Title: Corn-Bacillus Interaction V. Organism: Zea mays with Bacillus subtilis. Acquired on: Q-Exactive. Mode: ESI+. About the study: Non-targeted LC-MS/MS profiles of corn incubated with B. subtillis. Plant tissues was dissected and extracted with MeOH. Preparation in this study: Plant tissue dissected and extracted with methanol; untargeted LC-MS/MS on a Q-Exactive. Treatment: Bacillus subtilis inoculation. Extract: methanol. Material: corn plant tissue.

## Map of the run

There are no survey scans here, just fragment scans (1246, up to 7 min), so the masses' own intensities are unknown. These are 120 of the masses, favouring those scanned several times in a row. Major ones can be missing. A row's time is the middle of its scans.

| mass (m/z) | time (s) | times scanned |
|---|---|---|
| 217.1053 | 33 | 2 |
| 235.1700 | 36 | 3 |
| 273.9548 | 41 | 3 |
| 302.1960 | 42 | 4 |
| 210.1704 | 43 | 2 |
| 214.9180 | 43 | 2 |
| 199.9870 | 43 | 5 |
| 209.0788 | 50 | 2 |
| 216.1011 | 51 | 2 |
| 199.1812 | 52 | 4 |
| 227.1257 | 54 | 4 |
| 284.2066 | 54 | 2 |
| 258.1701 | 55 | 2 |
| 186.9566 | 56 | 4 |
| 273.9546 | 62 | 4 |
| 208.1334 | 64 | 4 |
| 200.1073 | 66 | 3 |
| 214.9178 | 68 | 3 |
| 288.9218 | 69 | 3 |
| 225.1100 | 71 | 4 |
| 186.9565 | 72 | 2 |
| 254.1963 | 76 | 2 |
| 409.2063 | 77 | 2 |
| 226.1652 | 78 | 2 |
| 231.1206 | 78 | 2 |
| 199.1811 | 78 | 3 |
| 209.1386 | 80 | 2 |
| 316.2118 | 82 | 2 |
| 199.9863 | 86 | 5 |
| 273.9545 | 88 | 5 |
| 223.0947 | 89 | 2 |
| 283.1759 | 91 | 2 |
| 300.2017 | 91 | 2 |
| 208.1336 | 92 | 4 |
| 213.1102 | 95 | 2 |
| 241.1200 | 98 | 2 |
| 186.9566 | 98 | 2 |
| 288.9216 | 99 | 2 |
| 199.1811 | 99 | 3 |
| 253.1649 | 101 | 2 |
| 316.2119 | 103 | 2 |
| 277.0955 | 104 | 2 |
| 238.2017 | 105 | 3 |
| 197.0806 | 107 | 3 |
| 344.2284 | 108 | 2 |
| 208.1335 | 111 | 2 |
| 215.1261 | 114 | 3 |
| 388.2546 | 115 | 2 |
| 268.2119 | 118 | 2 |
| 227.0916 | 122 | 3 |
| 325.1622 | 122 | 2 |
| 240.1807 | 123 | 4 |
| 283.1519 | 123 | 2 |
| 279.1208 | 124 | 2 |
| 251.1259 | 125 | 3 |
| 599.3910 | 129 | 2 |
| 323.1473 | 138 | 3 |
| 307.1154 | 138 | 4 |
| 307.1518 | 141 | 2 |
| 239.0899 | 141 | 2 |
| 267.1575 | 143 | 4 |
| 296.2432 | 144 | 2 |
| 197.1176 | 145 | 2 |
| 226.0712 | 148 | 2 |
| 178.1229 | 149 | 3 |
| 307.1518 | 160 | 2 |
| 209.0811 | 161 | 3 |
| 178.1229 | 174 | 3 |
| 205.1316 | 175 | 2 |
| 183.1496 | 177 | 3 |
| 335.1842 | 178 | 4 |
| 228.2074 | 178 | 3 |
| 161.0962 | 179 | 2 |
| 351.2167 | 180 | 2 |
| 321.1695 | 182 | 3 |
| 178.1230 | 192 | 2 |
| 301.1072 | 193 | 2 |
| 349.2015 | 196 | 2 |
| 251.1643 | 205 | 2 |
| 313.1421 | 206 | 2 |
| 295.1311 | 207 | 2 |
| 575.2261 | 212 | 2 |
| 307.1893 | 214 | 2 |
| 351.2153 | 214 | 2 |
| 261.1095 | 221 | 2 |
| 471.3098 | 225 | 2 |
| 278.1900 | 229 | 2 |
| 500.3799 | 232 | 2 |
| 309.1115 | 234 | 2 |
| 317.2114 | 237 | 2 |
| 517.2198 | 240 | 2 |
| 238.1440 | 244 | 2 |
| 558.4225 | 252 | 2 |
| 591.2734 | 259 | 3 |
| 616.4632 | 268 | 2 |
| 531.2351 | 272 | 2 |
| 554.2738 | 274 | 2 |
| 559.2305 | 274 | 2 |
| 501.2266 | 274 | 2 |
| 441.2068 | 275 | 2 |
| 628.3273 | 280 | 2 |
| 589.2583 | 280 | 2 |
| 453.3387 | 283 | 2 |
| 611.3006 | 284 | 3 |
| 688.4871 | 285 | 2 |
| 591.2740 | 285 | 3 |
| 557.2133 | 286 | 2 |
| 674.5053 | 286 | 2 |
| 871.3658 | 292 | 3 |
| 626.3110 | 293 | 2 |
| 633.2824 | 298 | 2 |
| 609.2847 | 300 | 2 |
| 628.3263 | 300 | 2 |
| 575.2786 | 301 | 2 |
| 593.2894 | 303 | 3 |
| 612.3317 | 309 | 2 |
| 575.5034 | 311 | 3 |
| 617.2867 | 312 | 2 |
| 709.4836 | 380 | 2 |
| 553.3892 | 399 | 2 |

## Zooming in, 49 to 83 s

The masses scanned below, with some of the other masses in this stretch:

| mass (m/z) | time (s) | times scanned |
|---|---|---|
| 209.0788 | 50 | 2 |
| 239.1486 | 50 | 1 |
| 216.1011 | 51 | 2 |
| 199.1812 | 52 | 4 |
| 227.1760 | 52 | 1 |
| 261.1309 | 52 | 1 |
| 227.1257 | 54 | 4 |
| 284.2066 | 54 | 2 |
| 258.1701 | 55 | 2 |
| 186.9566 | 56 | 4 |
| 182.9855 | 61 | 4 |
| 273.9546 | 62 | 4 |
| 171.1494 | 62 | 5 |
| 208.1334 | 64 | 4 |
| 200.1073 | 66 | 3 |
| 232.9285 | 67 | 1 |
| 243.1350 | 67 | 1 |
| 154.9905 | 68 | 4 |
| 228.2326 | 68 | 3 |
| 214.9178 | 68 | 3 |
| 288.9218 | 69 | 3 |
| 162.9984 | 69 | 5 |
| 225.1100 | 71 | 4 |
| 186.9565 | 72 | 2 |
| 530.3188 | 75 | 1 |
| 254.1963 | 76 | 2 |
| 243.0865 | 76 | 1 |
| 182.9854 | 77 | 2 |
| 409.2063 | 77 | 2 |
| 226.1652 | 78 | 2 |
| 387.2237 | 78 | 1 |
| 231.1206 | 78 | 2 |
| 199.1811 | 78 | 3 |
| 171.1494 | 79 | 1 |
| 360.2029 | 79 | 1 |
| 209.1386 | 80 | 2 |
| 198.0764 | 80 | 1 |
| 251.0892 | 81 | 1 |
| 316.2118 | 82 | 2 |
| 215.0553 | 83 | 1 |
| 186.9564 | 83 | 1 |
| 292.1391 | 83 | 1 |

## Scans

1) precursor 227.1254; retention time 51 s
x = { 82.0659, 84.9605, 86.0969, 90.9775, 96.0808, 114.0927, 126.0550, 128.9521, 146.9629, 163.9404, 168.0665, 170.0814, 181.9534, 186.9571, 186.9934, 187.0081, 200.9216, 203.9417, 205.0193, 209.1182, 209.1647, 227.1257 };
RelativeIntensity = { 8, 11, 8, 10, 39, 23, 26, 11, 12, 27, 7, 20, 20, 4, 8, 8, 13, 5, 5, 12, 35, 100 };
Low-mass fragments fit 170.0814 C8H12NO3+, 96.0808 C6H10N+, 86.0969 C5H12N+. No formula scored well. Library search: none.

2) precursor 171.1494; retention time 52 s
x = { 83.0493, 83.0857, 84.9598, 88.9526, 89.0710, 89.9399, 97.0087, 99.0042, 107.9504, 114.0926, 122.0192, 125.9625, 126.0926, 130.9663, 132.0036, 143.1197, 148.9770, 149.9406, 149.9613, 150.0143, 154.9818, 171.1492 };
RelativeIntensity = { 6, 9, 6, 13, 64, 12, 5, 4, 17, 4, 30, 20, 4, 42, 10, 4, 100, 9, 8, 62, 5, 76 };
Tentative composition C9H19N2O+. This scan alone may not settle the call. Much of the strong signal is not assigned to this ion.

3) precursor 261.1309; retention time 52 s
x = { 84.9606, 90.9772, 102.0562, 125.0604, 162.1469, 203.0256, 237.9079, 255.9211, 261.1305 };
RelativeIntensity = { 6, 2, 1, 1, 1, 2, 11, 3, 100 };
The ion is C10H22NaO6+. Another ion of the same compound would help confirm this.

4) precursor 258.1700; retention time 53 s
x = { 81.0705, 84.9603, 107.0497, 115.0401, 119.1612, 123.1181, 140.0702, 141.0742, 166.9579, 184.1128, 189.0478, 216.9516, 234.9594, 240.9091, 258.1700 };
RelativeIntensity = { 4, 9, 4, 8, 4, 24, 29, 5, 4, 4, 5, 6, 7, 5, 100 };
The ion is C13H24NO4+. This scan alone may not settle the call.

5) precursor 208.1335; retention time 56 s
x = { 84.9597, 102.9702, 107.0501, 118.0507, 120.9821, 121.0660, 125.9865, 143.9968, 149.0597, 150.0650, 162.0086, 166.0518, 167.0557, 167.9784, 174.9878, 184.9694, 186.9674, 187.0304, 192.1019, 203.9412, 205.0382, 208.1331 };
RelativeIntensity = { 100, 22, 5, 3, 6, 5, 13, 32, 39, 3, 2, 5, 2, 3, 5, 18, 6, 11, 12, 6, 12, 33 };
Tentative composition C12H18NO2+. Much of the strong signal is not assigned to this ion.

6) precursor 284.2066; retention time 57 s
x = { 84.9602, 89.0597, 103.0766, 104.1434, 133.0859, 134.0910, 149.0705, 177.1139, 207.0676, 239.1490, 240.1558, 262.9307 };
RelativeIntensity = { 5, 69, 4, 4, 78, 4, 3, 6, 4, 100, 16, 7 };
Tentatively 3,6,9,12,15-Pentaoxaheptadecan-1-ol, CCOCCOCCOCCOCCOCCO (C12H26O6, [M+NH4]+). (p = 0.54). Likely class: Organooxygen compounds.
Ranked candidates for C12H26O6 [M+NH4]+:
  3,6,9,12,15-Pentaoxaheptadecan-1-ol, CCOCCOCCOCCOCCOCCO, p=0.54
  other, p=0.46
Annotated peaks:
  89.0597 C4H9O2+
  133.0859 C6H13O3+
  239.1490 C10H23O6+ (loss of C2H7N)

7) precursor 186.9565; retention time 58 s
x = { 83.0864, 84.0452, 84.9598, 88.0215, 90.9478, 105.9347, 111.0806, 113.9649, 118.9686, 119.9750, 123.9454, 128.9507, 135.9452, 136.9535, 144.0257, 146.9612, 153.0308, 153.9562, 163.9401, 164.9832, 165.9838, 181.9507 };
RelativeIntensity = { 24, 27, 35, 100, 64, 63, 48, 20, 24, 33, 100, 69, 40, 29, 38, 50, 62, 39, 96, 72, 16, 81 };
Likely inorganic or metal-containing ion. (p = 0.80)

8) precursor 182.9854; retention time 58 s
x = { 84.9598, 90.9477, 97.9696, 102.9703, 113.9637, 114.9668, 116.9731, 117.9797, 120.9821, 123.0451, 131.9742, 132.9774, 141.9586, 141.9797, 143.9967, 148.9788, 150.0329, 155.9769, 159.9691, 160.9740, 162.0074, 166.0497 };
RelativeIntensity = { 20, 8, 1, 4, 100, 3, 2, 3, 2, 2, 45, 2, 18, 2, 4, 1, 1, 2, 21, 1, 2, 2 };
Likely inorganic or metal-containing ion. (p = 0.80)

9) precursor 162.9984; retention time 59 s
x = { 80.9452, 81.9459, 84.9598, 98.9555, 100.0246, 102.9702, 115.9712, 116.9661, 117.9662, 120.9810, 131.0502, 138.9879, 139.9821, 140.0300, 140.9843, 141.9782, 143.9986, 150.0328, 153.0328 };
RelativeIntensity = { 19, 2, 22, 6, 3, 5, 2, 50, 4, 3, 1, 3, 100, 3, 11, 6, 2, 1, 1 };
Likely inorganic or metal-containing ion. (p = 0.80)

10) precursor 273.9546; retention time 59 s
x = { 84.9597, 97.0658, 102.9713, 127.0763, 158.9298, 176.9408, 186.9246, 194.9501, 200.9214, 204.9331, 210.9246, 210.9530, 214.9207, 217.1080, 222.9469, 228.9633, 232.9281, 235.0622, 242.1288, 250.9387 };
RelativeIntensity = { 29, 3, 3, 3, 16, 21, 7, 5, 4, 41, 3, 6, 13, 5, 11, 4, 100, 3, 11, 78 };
Likely inorganic or metal-containing ion. (p = 0.80)

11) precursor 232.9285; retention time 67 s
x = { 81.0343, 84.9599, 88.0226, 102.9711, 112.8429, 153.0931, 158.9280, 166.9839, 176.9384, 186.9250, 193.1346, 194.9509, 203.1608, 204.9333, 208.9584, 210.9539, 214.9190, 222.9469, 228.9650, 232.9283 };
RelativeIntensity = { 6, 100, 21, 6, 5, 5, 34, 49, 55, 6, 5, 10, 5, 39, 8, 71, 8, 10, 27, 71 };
Likely inorganic or metal-containing ion. (p = 0.80)

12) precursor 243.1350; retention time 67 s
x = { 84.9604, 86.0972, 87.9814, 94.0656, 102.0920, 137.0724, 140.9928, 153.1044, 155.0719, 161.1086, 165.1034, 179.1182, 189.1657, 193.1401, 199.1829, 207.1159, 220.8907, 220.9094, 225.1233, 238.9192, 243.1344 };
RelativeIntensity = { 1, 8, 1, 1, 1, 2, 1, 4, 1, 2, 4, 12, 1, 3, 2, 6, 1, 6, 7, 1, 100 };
Tentative composition C11H19N2O4+. This scan alone may not settle the call.

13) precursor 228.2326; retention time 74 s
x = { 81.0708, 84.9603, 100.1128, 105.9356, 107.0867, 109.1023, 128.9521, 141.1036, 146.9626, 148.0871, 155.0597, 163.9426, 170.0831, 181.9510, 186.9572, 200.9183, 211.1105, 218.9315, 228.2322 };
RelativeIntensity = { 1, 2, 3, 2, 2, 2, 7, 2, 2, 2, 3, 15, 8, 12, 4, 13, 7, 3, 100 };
Likely inorganic or metal-containing ion. (p = 0.80)

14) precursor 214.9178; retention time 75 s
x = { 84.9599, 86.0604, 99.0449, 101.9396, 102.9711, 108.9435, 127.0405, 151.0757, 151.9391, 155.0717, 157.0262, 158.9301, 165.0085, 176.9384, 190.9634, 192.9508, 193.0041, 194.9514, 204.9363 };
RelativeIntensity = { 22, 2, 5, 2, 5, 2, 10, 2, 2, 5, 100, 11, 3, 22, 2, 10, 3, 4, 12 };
Likely inorganic or metal-containing ion. (p = 0.80)

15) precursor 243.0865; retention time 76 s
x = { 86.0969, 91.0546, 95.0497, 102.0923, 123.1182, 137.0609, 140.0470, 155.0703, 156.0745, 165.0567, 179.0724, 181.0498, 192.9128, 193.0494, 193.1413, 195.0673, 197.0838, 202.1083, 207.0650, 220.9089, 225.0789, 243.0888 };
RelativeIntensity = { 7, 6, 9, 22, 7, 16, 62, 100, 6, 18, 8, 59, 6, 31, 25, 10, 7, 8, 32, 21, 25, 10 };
Tentatively 2,3-dihydroxy-1-(4-hydroxy-3,5-dimethoxyphenyl)propan-1-one, COc1cc(C(=O)C(O)CO)cc(OC)c1O (C11H14O6, [M+H]+). This scan alone may not settle the call. (p = 0.51).
Ranked candidates for C11H14O6 [M+H]+:
  2,3-dihydroxy-1-(4-hydroxy-3,5-dimethoxyphenyl)propan-1-one, COc1cc(C(=O)C(O)CO)cc(OC)c1O, p=0.51
  methyl 2-hydroxy-2-(4-hydroxy-3,5-dimethoxyphenyl)acetate, COC(=O)C(O)c1cc(OC)c(O)c(OC)c1, p=0.03
  syringylglycerol, COc1cc(C(=O)OCCO)cc(OC)c1O, p=0.03
  other, p=0.43
Annotated peaks:
  91.0546 C7H7+
  95.0497 C6H7O+
  140.0470 C7H8O3+•
  155.0703 C8H11O3+ (loss of C3H4O3)
  181.0498 C9H9O4+ (loss of C2H6O2)
  193.0494 C10H9O4+
  207.0650 C11H11O4+ (loss of 2 H2O)
  243.0888 C11H15O6+ precursor

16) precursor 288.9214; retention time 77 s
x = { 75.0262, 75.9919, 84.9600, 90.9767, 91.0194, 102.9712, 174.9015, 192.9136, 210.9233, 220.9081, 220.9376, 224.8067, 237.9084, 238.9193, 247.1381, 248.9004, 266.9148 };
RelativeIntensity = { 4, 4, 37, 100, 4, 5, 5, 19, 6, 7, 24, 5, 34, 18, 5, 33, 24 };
Likely inorganic or metal-containing ion. (p = 0.80)

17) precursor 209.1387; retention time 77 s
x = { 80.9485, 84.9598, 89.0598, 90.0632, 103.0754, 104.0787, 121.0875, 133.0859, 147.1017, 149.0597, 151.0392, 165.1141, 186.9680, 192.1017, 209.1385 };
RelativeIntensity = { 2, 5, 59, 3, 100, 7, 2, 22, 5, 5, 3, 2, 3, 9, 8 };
[M+H]+ of C9H20O5, probably COCCOCCOCCOCCO. (p = 0.82). Likely class: Organooxygen compounds.
Ranked candidates for C9H20O5 [M+H]+:
  COCCOCCOCCOCCO, p=0.82
  other, p=0.18
Annotated peaks:
  89.0598 C4H9O2+
  103.0754 C5H11O2+
  133.0859 C6H13O3+ (loss of C3H8O2)
  147.1017 C7H15O3+ (loss of C2H6O2)
  209.1385 C9H21O5+ precursor

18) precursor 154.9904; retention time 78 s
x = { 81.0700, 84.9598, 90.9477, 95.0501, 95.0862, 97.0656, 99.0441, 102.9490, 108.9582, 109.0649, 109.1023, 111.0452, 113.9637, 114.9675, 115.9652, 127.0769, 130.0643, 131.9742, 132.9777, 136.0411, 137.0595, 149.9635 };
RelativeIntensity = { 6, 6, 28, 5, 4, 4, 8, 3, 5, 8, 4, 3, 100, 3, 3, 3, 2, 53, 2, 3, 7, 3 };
Probably not a sample metabolite as such: iron adduct ion, FeC4H7N2O+. (p = 0.92)

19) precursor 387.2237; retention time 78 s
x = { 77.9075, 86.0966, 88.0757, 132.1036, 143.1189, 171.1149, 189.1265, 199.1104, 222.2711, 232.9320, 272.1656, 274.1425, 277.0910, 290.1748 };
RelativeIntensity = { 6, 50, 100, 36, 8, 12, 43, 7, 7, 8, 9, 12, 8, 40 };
Tentative composition C17H31N4O6+. (p = 0.61).
Ranked candidates for C17H30N4O6 [M+H]+:
  CCC(C)C(NC(=O)CNC(=O)C(NC(=O)C1CCCN1)C(C)O)C(=O)O (in silico), p=0.06
  CC(C)CC(NC(=O)CNC(=O)C(NC(=O)C1CCCN1)C(C)O)C(=O)O (in silico), p=0.05
  other, p=0.89
Annotated peaks:
  86.0966 C5H12N+
  88.0757 C4H10NO+
  143.1189 C7H15N2O+
  274.1425 C14H18N4O2+•

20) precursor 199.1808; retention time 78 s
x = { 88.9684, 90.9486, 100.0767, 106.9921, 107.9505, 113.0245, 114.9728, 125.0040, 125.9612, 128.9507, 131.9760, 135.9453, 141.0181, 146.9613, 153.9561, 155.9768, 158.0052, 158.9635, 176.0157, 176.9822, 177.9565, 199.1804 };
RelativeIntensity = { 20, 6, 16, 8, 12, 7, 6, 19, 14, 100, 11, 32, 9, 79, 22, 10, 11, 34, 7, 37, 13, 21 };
Tentative composition C11H23N2O+. This spectrum alone may not be enough to confirm it. Much of the strong signal is not assigned to this ion.

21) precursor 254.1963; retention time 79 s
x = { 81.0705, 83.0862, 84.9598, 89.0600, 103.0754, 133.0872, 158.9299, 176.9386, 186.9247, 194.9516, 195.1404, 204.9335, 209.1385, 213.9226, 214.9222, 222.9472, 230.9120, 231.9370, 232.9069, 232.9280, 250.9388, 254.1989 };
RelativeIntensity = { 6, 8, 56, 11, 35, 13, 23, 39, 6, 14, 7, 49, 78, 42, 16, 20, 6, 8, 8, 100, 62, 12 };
Tentative composition C11H28NO5+. This scan alone may not settle the call. Much of the strong signal is not assigned to this ion.

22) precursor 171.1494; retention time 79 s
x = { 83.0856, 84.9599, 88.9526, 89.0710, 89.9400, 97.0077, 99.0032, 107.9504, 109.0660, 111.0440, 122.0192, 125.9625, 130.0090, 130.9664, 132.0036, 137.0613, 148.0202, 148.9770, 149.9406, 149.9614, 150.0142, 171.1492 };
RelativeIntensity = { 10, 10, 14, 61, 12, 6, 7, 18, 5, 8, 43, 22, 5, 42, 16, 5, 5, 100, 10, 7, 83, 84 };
Tentative composition C9H19N2O+. This scan alone may not settle the call. Much of the strong signal is not assigned to this ion.

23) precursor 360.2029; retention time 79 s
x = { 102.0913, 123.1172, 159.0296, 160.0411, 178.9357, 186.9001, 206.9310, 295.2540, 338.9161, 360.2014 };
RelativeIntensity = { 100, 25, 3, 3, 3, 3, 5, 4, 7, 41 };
C17H30NO7+; most likely C17H29NO7 as [M+H]+. No structure assigned. (p = 0.89).
Ranked candidates for C17H29NO7 [M+H]+:
  CC1(C)CC(OC(=O)CC(CC(=O)O)C(=O)O)CC(C)(C)N1CCO (in silico), p=0.13
  other, p=0.87
Annotated peaks:
  102.0913 C5H12NO+
  123.1172 C9H15+
  360.2014 C17H30NO7+ precursor

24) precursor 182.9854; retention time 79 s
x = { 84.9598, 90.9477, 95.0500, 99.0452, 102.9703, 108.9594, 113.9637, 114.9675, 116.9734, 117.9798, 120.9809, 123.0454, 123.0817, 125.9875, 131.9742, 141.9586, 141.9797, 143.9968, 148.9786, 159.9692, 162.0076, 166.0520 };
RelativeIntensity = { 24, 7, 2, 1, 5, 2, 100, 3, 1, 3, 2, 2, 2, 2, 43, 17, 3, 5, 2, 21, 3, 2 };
Likely inorganic or metal-containing ion. (p = 0.80)

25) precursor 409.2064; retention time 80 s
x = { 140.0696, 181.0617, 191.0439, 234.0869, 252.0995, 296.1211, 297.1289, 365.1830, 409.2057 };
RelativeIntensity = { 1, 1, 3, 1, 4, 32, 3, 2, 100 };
Tentative composition C17H30N4NaO6+. (p = 0.83).
Annotated peaks:
  296.1211 C11H19N3NaO5+
  409.2057 C17H30N4NaO6+ precursor

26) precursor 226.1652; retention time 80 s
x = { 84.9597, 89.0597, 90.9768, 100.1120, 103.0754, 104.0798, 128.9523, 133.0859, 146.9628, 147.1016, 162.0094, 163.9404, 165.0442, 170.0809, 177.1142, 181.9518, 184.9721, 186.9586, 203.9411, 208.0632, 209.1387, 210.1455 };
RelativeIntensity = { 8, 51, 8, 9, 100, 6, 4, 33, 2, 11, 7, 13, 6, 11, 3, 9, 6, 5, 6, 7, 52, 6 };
Appears at about the same time as scan 17, and together they fit one molecule, C9H20O5, as [M+H]+ there and [M+NH4]+ here. [M+NH4]+ of C9H20O5, probably COCCOCCOCCOCCO. (p = 0.80). Likely class: Organooxygen compounds.
Ranked candidates for C9H20O5 [M+NH4]+:
  COCCOCCOCCOCCO, p=0.80
  other, p=0.20
Annotated peaks:
  89.0597 C4H9O2+
  103.0754 C5H11O2+
  133.0859 C6H13O3+
  147.1016 C7H15O3+
  209.1387 C9H21O5+ (loss of NH3)

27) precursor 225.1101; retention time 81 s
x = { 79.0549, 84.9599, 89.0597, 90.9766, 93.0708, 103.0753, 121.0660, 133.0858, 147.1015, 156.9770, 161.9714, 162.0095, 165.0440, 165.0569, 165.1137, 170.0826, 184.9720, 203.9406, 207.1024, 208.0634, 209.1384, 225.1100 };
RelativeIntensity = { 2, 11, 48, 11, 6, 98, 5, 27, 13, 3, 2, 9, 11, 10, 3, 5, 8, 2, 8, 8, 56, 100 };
Tentative composition C10H18NaO4+. This scan alone may not settle the call. (p = 0.77).
Ranked candidates for C10H18O4 [M+Na]+:
  Sebacic acid, O=C(O)CCCCCCCCC(=O)O, p=0.22
  COC(=O)CCCCCCCC(=O)O, p=0.04
  other, p=0.74
Annotated peaks:
  89.0597 C4H9O2+
  93.0708 C7H9+
  103.0753 C5H11O2+
  133.0858 C6H13O3+ (loss of C4H5NaO)
  147.1015 C7H15O3+ (loss of C3H3NaO)
  225.1100 C10H18NaO4+ precursor

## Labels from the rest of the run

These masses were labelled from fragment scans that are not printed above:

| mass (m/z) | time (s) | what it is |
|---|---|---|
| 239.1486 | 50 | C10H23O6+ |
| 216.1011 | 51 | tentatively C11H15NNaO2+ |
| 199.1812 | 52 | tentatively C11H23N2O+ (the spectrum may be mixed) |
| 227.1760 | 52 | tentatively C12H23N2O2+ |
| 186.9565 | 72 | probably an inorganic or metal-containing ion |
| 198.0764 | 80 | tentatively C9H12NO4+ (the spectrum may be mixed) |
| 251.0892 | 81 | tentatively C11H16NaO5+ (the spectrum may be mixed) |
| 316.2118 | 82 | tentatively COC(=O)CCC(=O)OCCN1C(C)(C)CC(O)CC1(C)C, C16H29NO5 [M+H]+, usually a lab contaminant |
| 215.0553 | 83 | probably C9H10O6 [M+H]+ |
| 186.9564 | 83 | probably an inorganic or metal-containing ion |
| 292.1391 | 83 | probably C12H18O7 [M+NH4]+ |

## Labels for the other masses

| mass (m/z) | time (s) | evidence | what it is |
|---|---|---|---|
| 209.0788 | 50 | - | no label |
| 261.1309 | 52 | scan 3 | probably C10H22NaO6+ |
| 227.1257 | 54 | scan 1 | no label |
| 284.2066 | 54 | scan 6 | tentatively 3,6,9,12,15-Pentaoxaheptadecan-1-ol, C12H26O6 [M+NH4]+, usually a lab contaminant |
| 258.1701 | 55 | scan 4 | probably C13H24NO4+ |
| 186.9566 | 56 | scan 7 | probably an inorganic or metal-containing ion |
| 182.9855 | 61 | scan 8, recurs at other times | probably an inorganic or metal-containing ion (perhaps background, or a peak's tail) |
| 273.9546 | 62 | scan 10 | probably an inorganic or metal-containing ion |
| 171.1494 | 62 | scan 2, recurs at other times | tentatively C9H19N2O+ (the spectrum may be mixed) (perhaps background, or a peak's tail) |
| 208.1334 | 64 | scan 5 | tentatively C12H18NO2+ (the spectrum may be mixed) |
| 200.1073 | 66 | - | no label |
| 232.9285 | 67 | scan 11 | probably an inorganic or metal-containing ion |
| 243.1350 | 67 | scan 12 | tentatively C11H19N2O4+ |
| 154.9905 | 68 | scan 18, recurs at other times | probably an iron adduct ion (perhaps background, or a peak's tail) |
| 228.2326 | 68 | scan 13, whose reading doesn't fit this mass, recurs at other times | no label (perhaps background, or a peak's tail) |
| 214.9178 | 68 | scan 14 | probably an inorganic or metal-containing ion |
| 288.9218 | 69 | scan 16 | probably an inorganic or metal-containing ion |
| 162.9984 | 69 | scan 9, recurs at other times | probably an inorganic or metal-containing ion (perhaps background, or a peak's tail) |
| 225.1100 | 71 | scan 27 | tentatively C10H18NaO4+ |
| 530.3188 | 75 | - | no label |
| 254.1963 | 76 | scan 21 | tentatively C11H28NO5+ (the spectrum may be mixed) |
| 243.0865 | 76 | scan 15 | tentatively 2,3-dihydroxy-1-(4-hydroxy-3,5-dimethoxyphenyl)propan-1-one, C11H14O6 [M+H]+ |
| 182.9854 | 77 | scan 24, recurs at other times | probably an inorganic or metal-containing ion (perhaps background, or a peak's tail) |
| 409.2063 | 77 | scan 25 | tentatively C17H30N4NaO6+ |
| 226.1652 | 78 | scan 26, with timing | probably [M+NH4]+ of the molecule that gives 209.1386 (likely COCCOCCOCCOCCO), usually a lab contaminant |
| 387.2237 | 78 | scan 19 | tentatively C17H31N4O6+ |
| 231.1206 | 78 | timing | probably [M+Na]+ of the molecule that gives 209.1386 (likely COCCOCCOCCOCCO), usually a lab contaminant |
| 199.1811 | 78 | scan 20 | tentatively C11H23N2O+ (the spectrum may be mixed) |
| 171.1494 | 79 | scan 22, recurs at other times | tentatively C9H19N2O+ (the spectrum may be mixed) (perhaps background, or a peak's tail) |
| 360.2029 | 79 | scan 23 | probably C17H29NO7 [M+H]+ |
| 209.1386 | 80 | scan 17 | likely COCCOCCOCCOCCO, C9H20O5 [M+H]+, usually a lab contaminant |

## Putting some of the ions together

- At 80 s, 3 masses probably come from one molecule, likely COCCOCCOCCOCCO (C9H20O5), usually a lab contaminant: 209.1386 [M+H]+, 231.1206 [M+Na]+ and 226.1652 [M+NH4]+.